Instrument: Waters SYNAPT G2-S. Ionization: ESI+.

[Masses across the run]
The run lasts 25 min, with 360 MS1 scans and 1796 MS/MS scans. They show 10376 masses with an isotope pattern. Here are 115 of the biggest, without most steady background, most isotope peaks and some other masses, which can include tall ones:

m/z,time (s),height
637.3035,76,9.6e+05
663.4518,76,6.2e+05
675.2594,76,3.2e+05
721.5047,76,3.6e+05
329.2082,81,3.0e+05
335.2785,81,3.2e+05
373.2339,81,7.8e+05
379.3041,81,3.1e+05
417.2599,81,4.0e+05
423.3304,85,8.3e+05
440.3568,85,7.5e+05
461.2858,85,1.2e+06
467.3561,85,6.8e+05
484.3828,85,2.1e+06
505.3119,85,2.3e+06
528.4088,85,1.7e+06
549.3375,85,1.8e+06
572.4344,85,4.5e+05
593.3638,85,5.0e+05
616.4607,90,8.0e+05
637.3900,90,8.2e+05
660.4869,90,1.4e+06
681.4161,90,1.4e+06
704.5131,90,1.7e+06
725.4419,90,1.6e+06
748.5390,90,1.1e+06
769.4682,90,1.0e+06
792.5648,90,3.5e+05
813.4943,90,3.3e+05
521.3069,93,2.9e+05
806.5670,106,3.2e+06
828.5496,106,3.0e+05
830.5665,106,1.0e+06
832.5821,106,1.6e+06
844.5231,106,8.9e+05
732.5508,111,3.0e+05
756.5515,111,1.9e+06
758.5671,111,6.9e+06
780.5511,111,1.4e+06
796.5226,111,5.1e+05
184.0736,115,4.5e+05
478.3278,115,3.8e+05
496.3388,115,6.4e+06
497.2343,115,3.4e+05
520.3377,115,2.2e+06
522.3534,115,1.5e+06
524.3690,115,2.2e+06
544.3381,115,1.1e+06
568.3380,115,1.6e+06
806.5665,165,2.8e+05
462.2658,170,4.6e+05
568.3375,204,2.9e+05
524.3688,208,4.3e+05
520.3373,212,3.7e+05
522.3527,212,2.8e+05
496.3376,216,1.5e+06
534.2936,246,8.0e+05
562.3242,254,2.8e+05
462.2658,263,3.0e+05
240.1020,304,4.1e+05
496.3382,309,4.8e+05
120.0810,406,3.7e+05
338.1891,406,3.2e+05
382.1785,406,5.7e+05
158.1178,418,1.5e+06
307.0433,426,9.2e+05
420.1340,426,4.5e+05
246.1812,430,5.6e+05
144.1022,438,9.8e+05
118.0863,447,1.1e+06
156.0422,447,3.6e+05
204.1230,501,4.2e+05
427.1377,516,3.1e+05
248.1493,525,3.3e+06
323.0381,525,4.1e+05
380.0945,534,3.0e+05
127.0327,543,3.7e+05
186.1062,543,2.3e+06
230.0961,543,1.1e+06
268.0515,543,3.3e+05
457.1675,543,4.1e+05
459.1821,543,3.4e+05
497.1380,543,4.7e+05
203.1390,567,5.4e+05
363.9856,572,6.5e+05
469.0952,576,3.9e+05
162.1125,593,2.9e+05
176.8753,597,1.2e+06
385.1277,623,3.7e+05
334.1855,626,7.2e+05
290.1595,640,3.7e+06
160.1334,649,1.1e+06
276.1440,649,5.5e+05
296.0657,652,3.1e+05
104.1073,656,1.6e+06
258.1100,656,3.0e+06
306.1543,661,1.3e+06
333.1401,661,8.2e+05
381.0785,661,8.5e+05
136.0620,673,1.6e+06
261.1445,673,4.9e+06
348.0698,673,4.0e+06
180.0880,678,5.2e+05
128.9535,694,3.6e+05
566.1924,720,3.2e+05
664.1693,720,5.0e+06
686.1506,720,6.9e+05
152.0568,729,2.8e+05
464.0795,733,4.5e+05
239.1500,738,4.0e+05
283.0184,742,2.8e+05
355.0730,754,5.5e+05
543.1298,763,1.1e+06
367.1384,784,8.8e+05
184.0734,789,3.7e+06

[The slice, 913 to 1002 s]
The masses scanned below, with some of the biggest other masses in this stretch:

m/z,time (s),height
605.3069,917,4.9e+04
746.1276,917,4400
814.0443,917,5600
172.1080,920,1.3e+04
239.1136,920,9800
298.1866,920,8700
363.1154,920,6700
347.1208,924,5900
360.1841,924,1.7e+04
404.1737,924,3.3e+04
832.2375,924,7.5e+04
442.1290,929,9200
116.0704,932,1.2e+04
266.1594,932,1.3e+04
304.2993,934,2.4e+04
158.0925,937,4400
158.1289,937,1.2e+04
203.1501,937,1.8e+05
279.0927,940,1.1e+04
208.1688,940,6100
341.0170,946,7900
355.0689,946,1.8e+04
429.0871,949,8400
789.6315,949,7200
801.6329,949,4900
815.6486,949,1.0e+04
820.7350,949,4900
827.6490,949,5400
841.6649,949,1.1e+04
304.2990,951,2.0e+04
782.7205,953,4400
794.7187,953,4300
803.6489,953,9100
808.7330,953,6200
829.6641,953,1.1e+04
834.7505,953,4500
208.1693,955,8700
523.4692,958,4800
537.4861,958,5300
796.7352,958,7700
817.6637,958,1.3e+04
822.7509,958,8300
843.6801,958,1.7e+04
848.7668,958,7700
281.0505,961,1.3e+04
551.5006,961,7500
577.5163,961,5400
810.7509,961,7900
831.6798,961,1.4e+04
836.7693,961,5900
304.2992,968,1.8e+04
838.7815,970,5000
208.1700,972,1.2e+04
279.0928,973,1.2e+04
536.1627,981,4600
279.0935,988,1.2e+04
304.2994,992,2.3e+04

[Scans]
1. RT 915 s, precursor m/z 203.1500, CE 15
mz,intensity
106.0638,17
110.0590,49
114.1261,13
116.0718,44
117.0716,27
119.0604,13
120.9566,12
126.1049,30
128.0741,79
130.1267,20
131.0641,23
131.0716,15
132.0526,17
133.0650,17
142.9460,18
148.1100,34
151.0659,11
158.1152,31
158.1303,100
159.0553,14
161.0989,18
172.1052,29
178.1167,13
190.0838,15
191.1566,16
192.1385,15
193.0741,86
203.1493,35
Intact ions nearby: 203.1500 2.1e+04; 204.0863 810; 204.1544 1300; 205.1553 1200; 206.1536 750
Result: Ion formula probably C8H19N4O2+. This spectrum alone may not be enough to confirm it. Much of the strong signal is not assigned to this ion.

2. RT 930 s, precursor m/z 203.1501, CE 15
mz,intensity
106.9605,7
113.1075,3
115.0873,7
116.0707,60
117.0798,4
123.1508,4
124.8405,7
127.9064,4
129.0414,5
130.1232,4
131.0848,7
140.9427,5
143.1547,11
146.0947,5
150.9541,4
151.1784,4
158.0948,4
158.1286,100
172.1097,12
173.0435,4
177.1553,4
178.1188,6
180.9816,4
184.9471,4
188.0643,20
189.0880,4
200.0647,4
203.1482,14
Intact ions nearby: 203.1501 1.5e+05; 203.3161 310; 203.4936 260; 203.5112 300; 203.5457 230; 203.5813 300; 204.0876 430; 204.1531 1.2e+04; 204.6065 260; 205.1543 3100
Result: Losses from the precursor: CH5N to 172.1097, CH3NO to 158.1286. Fragments with one fitting formula: 158.1286 C7H16N3O+, 116.0707 C5H10NO2+, 115.0873 C5H11N2O+. Ranked ion formulas (unconfirmed): C8H19N4O2+, score 0.16. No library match.

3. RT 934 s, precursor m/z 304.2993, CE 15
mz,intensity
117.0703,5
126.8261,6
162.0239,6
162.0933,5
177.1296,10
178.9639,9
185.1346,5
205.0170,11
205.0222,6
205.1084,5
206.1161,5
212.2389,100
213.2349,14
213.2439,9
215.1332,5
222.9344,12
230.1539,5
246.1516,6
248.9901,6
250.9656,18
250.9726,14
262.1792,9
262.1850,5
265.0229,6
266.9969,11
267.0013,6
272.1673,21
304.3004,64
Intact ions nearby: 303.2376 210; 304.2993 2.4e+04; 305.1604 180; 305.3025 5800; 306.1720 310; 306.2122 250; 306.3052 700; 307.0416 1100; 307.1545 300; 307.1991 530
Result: Ion formula probably C21H38N+.

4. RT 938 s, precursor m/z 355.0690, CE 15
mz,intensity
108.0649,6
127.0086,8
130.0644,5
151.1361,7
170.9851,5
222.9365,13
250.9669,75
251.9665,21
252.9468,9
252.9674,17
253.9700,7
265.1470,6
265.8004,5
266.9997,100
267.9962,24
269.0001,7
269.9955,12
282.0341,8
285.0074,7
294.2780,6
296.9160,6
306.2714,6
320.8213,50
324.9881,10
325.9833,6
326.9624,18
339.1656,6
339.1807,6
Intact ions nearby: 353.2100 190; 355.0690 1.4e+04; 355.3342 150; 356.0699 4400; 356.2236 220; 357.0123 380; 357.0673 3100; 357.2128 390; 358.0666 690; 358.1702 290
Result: Fragments with one fitting formula: 130.0644 C9H8N+, 108.0649 C3H10NO3+. Formula: undetermined. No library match.

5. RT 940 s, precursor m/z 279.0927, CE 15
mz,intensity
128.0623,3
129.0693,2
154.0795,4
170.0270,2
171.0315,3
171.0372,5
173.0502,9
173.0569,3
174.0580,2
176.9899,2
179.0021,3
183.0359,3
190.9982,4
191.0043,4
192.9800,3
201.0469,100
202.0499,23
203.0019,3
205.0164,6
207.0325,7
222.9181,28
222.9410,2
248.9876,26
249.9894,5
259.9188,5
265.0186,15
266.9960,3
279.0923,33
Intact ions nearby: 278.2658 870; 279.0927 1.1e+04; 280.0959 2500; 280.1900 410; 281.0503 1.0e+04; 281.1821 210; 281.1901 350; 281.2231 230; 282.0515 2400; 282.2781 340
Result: [M+H]+ of C18H15OP; best candidate, uncertain: Triphenylphosphine oxide, O=P(c1ccccc1)(c1ccccc1)c1ccccc1. Likely class: Benzene and substituted derivatives. This scan alone may not settle the call.
Structure candidates for C18H15OP [M+H]+, most likely first: Triphenylphosphine oxide, O=P(c1ccccc1)(c1ccccc1)c1ccccc1: 67%; not listed: 33%
Peaks: 279.0923: precursor; 201.0469: C12H10OP+ (C6H6 lost)

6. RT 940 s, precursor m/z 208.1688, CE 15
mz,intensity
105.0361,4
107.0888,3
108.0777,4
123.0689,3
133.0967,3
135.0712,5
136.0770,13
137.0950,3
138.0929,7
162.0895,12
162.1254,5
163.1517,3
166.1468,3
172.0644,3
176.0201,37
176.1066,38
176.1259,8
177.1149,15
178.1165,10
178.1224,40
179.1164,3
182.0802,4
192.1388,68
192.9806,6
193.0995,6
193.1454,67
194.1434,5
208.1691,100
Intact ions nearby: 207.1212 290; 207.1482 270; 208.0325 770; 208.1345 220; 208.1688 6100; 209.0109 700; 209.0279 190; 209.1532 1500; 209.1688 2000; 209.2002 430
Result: Ion C13H22NO+, likely [M+H]+ of C13H21NO; structure open. This scan alone may not settle the call.
Peaks: 208.1691: precursor; 193.1454: C12H19NO+•; 192.1388: C12H18NO+ (CH4 lost); 178.1224: C11H16NO+ (C2H6 lost)

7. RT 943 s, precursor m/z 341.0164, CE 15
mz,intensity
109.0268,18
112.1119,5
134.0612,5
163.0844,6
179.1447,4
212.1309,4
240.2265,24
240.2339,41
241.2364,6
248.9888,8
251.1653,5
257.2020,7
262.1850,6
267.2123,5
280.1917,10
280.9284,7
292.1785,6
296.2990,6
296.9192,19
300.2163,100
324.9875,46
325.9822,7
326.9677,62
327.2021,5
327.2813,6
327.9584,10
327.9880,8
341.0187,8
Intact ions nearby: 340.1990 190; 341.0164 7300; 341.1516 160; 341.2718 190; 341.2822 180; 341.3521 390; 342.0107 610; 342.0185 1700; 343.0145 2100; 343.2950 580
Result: Reads as inorganic or metal-containing ion. This scan alone may not settle the call.

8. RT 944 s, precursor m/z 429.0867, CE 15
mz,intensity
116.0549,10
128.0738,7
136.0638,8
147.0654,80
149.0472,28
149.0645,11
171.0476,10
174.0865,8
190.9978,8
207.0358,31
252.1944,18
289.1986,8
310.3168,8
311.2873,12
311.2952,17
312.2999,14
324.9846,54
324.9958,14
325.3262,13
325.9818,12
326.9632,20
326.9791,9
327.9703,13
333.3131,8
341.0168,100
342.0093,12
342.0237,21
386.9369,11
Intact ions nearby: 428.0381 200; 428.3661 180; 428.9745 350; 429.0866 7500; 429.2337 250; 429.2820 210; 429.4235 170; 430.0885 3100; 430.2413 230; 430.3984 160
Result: Fragments with one fitting formula: 174.0865 C6H12N3O3+. Formula: undetermined. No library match.

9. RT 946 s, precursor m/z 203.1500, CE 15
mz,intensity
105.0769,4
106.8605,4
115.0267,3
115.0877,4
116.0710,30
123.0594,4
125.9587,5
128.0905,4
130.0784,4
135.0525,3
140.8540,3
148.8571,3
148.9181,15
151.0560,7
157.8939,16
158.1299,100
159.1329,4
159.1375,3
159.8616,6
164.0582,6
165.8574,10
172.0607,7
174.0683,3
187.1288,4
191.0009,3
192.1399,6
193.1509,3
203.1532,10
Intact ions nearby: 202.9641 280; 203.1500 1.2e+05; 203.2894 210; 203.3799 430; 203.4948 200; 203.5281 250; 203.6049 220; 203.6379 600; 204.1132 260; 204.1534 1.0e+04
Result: Losses from the precursor: CH3NO to 158.1299. Fragments with one fitting formula: 116.0710 C5H10NO2+. Formula: undetermined. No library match.

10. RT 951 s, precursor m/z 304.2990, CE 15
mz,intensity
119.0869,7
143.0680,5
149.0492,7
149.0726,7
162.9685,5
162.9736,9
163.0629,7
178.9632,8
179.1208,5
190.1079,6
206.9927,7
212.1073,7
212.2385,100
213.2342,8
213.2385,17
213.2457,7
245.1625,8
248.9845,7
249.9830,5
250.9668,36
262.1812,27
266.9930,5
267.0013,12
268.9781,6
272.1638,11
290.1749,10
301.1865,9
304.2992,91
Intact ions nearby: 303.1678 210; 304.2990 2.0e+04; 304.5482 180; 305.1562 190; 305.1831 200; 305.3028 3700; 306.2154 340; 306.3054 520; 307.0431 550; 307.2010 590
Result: Tentatively Benzododecinium, CCCCCCCCCCCC[N+](C)(C)Cc1ccccc1 or a related isomer (C21H38N, [M]+).

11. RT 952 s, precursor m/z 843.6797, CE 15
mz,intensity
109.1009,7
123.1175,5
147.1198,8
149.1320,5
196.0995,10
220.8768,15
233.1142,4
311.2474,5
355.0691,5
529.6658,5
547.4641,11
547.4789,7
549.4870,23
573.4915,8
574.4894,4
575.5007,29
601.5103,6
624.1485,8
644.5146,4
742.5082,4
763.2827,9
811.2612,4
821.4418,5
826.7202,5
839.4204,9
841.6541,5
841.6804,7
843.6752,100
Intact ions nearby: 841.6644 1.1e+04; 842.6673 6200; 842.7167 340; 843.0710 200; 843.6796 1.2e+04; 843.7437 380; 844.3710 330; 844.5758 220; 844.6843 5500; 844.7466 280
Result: Fragments with one fitting formula: 149.1320 C11H17+, 123.1175 C9H15+, 109.1009 C8H13+. Formula: undetermined. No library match.

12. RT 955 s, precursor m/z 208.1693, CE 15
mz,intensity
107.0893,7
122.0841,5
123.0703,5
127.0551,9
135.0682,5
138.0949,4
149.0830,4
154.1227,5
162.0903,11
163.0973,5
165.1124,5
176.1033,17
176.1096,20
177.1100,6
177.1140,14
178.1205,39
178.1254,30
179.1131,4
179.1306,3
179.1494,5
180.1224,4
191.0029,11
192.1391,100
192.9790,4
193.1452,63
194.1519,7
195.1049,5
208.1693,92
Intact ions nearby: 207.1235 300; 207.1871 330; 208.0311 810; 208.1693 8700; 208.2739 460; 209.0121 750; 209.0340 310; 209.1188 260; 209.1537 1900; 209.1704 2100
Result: Ion C13H22NO+, likely [M+H]+ of C13H21NO; structure open. This scan alone may not settle the call.
Peaks: 208.1693: precursor; 193.1452: C12H19NO+•; 192.1391: C12H18NO+ (CH4 lost); 154.1227: C9H16NO+ (C4H6 lost)

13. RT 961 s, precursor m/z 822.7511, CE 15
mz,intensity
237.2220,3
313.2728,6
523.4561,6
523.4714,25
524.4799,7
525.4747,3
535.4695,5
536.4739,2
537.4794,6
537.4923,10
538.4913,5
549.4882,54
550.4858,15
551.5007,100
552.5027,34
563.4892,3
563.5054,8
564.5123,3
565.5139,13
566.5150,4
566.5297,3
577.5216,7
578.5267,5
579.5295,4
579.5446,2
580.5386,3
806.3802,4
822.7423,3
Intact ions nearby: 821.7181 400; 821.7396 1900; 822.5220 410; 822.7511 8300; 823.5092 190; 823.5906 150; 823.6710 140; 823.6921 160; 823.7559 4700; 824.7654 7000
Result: [M+NH4]+ of TG 48:1, C51H96O6 (rule-based lipid annotation).
Peaks: 577.5216: C37H69O4+; 563.5054: C36H67O4+; 550.4858: C34H64NO4+; 549.4882: C35H65O4+; 535.4695: C34H63O4+; 523.4714: C33H63O4+; 313.2728: C19H37O3+

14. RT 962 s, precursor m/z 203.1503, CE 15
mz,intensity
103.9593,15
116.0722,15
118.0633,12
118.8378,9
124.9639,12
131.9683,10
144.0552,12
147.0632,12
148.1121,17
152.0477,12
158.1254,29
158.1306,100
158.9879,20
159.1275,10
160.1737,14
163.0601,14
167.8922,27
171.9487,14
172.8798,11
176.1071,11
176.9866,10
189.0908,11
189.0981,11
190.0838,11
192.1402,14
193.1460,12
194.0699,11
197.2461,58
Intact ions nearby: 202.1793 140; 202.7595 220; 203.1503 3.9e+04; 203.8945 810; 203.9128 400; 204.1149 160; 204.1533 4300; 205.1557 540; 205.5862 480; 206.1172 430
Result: Losses from the precursor: CH3NO to 158.1306. Formula: undetermined. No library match.

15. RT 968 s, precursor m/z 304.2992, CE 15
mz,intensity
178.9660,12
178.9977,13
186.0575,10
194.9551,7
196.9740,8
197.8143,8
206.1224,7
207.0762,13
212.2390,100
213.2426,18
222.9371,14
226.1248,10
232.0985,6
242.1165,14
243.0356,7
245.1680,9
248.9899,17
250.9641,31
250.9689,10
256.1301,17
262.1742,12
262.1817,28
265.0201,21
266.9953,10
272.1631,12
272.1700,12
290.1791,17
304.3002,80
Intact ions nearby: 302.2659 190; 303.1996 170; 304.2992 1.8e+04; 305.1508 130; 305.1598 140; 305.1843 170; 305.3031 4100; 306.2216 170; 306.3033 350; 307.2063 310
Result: Ion formula probably C21H38N+. Much of the strong signal is not assigned to this ion.

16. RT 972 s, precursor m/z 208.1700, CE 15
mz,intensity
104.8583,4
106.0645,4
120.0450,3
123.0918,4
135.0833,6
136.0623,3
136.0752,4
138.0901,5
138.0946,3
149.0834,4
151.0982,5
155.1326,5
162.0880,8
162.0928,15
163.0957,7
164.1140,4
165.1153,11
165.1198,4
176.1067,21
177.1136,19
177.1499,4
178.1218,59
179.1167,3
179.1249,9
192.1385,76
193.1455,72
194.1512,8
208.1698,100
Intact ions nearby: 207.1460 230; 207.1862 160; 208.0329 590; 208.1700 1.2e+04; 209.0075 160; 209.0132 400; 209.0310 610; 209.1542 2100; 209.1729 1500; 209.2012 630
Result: Ion formula probably C13H22NO+.
Structure candidates for C13H21NO [M+H]+, most likely first: CC(C)(C)c1ccc(O)c(C(C)(C)C)n1 (in silico): 13%; not listed: 87%
Peaks: 208.1698: precursor; 193.1455: C12H19NO+•; 192.1385: C12H18NO+ (CH4 lost); 178.1218: C11H16NO+ (C2H6 lost); 165.1153: C10H15NO+•; 136.0752: C8H10NO+ (C5H12 lost); 106.0645: C7H8N+

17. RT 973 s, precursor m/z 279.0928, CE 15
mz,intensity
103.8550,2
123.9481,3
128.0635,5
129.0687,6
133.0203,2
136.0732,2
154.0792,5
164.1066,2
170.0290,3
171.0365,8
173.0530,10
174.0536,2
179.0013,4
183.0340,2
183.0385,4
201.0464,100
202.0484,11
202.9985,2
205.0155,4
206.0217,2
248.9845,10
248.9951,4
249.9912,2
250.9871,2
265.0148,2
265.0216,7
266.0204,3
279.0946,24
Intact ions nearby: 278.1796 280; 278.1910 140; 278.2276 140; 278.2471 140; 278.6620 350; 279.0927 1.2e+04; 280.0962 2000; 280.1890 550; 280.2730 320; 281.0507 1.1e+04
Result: [M+H]+ of C18H15OP; best candidate, uncertain: Triphenylphosphine oxide, O=P(c1ccccc1)(c1ccccc1)c1ccccc1. Likely class: Benzene and substituted derivatives. This scan alone may not settle the call.
Structure candidates for C18H15OP [M+H]+, most likely first: Triphenylphosphine oxide, O=P(c1ccccc1)(c1ccccc1)c1ccccc1: 57%; not listed: 43%
Peaks: 279.0946: precursor; 201.0464: C12H10OP+ (C6H6 lost)

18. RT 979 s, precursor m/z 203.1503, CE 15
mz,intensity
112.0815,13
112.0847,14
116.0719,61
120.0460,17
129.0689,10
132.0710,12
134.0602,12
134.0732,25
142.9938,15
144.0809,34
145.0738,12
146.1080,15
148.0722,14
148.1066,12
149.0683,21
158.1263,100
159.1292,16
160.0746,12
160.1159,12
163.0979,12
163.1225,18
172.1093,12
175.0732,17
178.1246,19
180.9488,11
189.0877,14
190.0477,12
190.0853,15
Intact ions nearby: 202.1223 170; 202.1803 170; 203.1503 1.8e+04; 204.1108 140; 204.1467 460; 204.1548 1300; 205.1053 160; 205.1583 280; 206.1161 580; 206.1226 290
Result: Losses from the precursor: CH5N to 172.1093. Formula: undetermined. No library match.

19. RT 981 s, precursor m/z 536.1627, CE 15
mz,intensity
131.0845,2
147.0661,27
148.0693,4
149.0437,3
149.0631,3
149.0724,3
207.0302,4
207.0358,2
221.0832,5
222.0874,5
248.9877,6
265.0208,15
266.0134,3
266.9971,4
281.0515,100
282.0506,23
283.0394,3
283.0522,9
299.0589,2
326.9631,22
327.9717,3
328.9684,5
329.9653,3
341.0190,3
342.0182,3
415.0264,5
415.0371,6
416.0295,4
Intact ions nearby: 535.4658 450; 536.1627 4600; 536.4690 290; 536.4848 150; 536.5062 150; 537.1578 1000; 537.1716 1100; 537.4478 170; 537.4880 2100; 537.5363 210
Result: Reads as siloxane background ion.

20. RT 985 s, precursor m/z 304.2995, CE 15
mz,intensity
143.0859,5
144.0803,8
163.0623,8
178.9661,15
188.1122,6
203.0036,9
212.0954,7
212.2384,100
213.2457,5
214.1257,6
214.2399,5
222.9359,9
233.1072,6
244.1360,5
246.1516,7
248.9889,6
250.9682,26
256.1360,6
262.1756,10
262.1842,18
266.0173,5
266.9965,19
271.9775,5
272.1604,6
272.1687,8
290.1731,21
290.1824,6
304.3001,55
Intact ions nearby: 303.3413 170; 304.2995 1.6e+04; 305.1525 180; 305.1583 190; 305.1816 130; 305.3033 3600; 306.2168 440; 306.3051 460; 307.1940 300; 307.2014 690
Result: Tentatively Benzododecinium, CCCCCCCCCCCC[N+](C)(C)Cc1ccccc1 or a related isomer (C21H38N, [M]+).

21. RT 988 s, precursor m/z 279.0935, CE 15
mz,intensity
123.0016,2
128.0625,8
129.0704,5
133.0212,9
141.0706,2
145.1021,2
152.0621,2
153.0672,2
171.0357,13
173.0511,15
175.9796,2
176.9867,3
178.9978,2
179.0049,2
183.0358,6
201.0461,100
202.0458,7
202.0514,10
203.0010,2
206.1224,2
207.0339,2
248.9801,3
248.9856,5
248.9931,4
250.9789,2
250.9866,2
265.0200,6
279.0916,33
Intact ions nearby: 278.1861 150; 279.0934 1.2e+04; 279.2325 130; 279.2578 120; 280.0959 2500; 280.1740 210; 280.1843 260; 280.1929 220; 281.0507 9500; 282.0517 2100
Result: [M+H]+ of C18H15OP; best candidate, uncertain: Triphenylphosphine oxide, O=P(c1ccccc1)(c1ccccc1)c1ccccc1. Likely class: Benzene and substituted derivatives.
Structure candidates for C18H15OP [M+H]+, most likely first: Triphenylphosphine oxide, O=P(c1ccccc1)(c1ccccc1)c1ccccc1: 68%; not listed: 32%
Peaks: 279.0916: precursor; 201.0461: C12H10OP+ (C6H6 lost)

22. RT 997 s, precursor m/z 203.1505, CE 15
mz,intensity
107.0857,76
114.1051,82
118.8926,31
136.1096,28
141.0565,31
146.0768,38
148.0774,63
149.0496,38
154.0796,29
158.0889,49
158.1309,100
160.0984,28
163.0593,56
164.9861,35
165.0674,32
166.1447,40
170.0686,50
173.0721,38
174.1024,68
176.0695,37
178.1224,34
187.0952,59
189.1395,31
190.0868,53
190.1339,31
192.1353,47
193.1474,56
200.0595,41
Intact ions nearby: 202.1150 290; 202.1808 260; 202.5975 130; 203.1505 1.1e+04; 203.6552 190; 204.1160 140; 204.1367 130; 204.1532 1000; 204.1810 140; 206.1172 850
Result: Losses from the precursor: CH3NO to 158.1309. Fragments with one fitting formula: 107.0857 C8H11+. Formula: undetermined. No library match.

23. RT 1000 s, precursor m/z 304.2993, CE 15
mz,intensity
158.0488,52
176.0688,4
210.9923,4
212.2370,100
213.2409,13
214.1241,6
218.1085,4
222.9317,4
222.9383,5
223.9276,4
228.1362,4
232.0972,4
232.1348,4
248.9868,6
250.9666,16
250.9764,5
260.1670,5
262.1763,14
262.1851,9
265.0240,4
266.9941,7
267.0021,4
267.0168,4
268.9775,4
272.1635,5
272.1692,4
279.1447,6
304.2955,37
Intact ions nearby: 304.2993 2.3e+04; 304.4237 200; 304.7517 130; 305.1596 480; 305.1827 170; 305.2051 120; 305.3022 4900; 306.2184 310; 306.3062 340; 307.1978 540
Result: Tentatively Benzododecinium, CCCCCCCCCCCC[N+](C)(C)Cc1ccccc1 or a related isomer (C21H38N, [M]+). Likely class: Benzene and substituted derivatives.
Peaks: 212.2370: C14H30N+ (C7H8 lost)

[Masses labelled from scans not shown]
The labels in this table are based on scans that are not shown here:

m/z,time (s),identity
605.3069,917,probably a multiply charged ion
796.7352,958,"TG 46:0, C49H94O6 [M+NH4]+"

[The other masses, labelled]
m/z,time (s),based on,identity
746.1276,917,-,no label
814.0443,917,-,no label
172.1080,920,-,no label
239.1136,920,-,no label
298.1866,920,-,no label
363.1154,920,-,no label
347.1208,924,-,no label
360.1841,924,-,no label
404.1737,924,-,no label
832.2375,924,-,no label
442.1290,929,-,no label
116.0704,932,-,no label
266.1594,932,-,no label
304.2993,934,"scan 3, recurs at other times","tentatively C21H38N+ (perhaps background, or a peak's tail)"
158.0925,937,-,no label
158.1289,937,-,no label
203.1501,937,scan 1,tentatively C8H19N4O2+ (the spectrum may be mixed)
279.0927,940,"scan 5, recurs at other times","tentatively Triphenylphosphine oxide, C18H15OP [M+H]+, usually a lab contaminant (perhaps background, or a peak's tail)"
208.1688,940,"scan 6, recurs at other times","probably C13H21NO [M+H]+ (perhaps background, or a peak's tail)"
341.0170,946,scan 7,probably an inorganic or metal-containing ion
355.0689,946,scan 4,no label
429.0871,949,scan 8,no label
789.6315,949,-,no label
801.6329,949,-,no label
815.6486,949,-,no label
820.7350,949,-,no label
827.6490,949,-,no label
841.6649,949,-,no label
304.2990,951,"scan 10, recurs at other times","tentatively Benzododecinium or an isomer, C21H38N [M]+, usually a lab contaminant (perhaps background, or a peak's tail)"
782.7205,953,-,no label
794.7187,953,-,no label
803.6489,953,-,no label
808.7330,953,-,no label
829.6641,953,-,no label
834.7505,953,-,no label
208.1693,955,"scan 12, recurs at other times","probably C13H21NO [M+H]+ (perhaps background, or a peak's tail)"
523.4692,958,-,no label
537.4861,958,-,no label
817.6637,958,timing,probably [M+K]+ of the molecule that gives 796.7352 (TG 46:0)
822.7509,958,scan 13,"TG 48:1, C51H96O6 [M+NH4]+"
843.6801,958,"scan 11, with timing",probably [M+K]+ of the molecule that gives 822.7509 (TG 48:1)
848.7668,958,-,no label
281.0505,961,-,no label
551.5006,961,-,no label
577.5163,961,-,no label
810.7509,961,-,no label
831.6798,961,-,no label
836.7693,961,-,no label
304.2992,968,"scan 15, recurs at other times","tentatively C21H38N+ (the spectrum may be mixed) (perhaps background, or a peak's tail)"
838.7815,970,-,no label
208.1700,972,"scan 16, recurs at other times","tentatively C13H22NO+ (perhaps background, or a peak's tail)"
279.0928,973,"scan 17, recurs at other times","tentatively Triphenylphosphine oxide, C18H15OP [M+H]+, usually a lab contaminant (perhaps background, or a peak's tail)"
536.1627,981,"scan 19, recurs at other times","probably a siloxane background ion (perhaps background, or a peak's tail)"
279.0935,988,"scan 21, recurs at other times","tentatively Triphenylphosphine oxide, C18H15OP [M+H]+, usually a lab contaminant (perhaps background, or a peak's tail)"
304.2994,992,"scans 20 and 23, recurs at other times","tentatively Benzododecinium or an isomer, C21H38N [M]+, usually a lab contaminant (perhaps background, or a peak's tail)"

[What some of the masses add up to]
- At 958 s, 2 masses probably come from one molecule, TG 48:1 (C51H96O6): 822.7509 [M+NH4]+ and 843.6801 [M+K]+.
- At 958 s, 2 masses probably come from one molecule, TG 46:0 (C49H94O6): 796.7352 [M+NH4]+ and 817.6637 [M+K]+.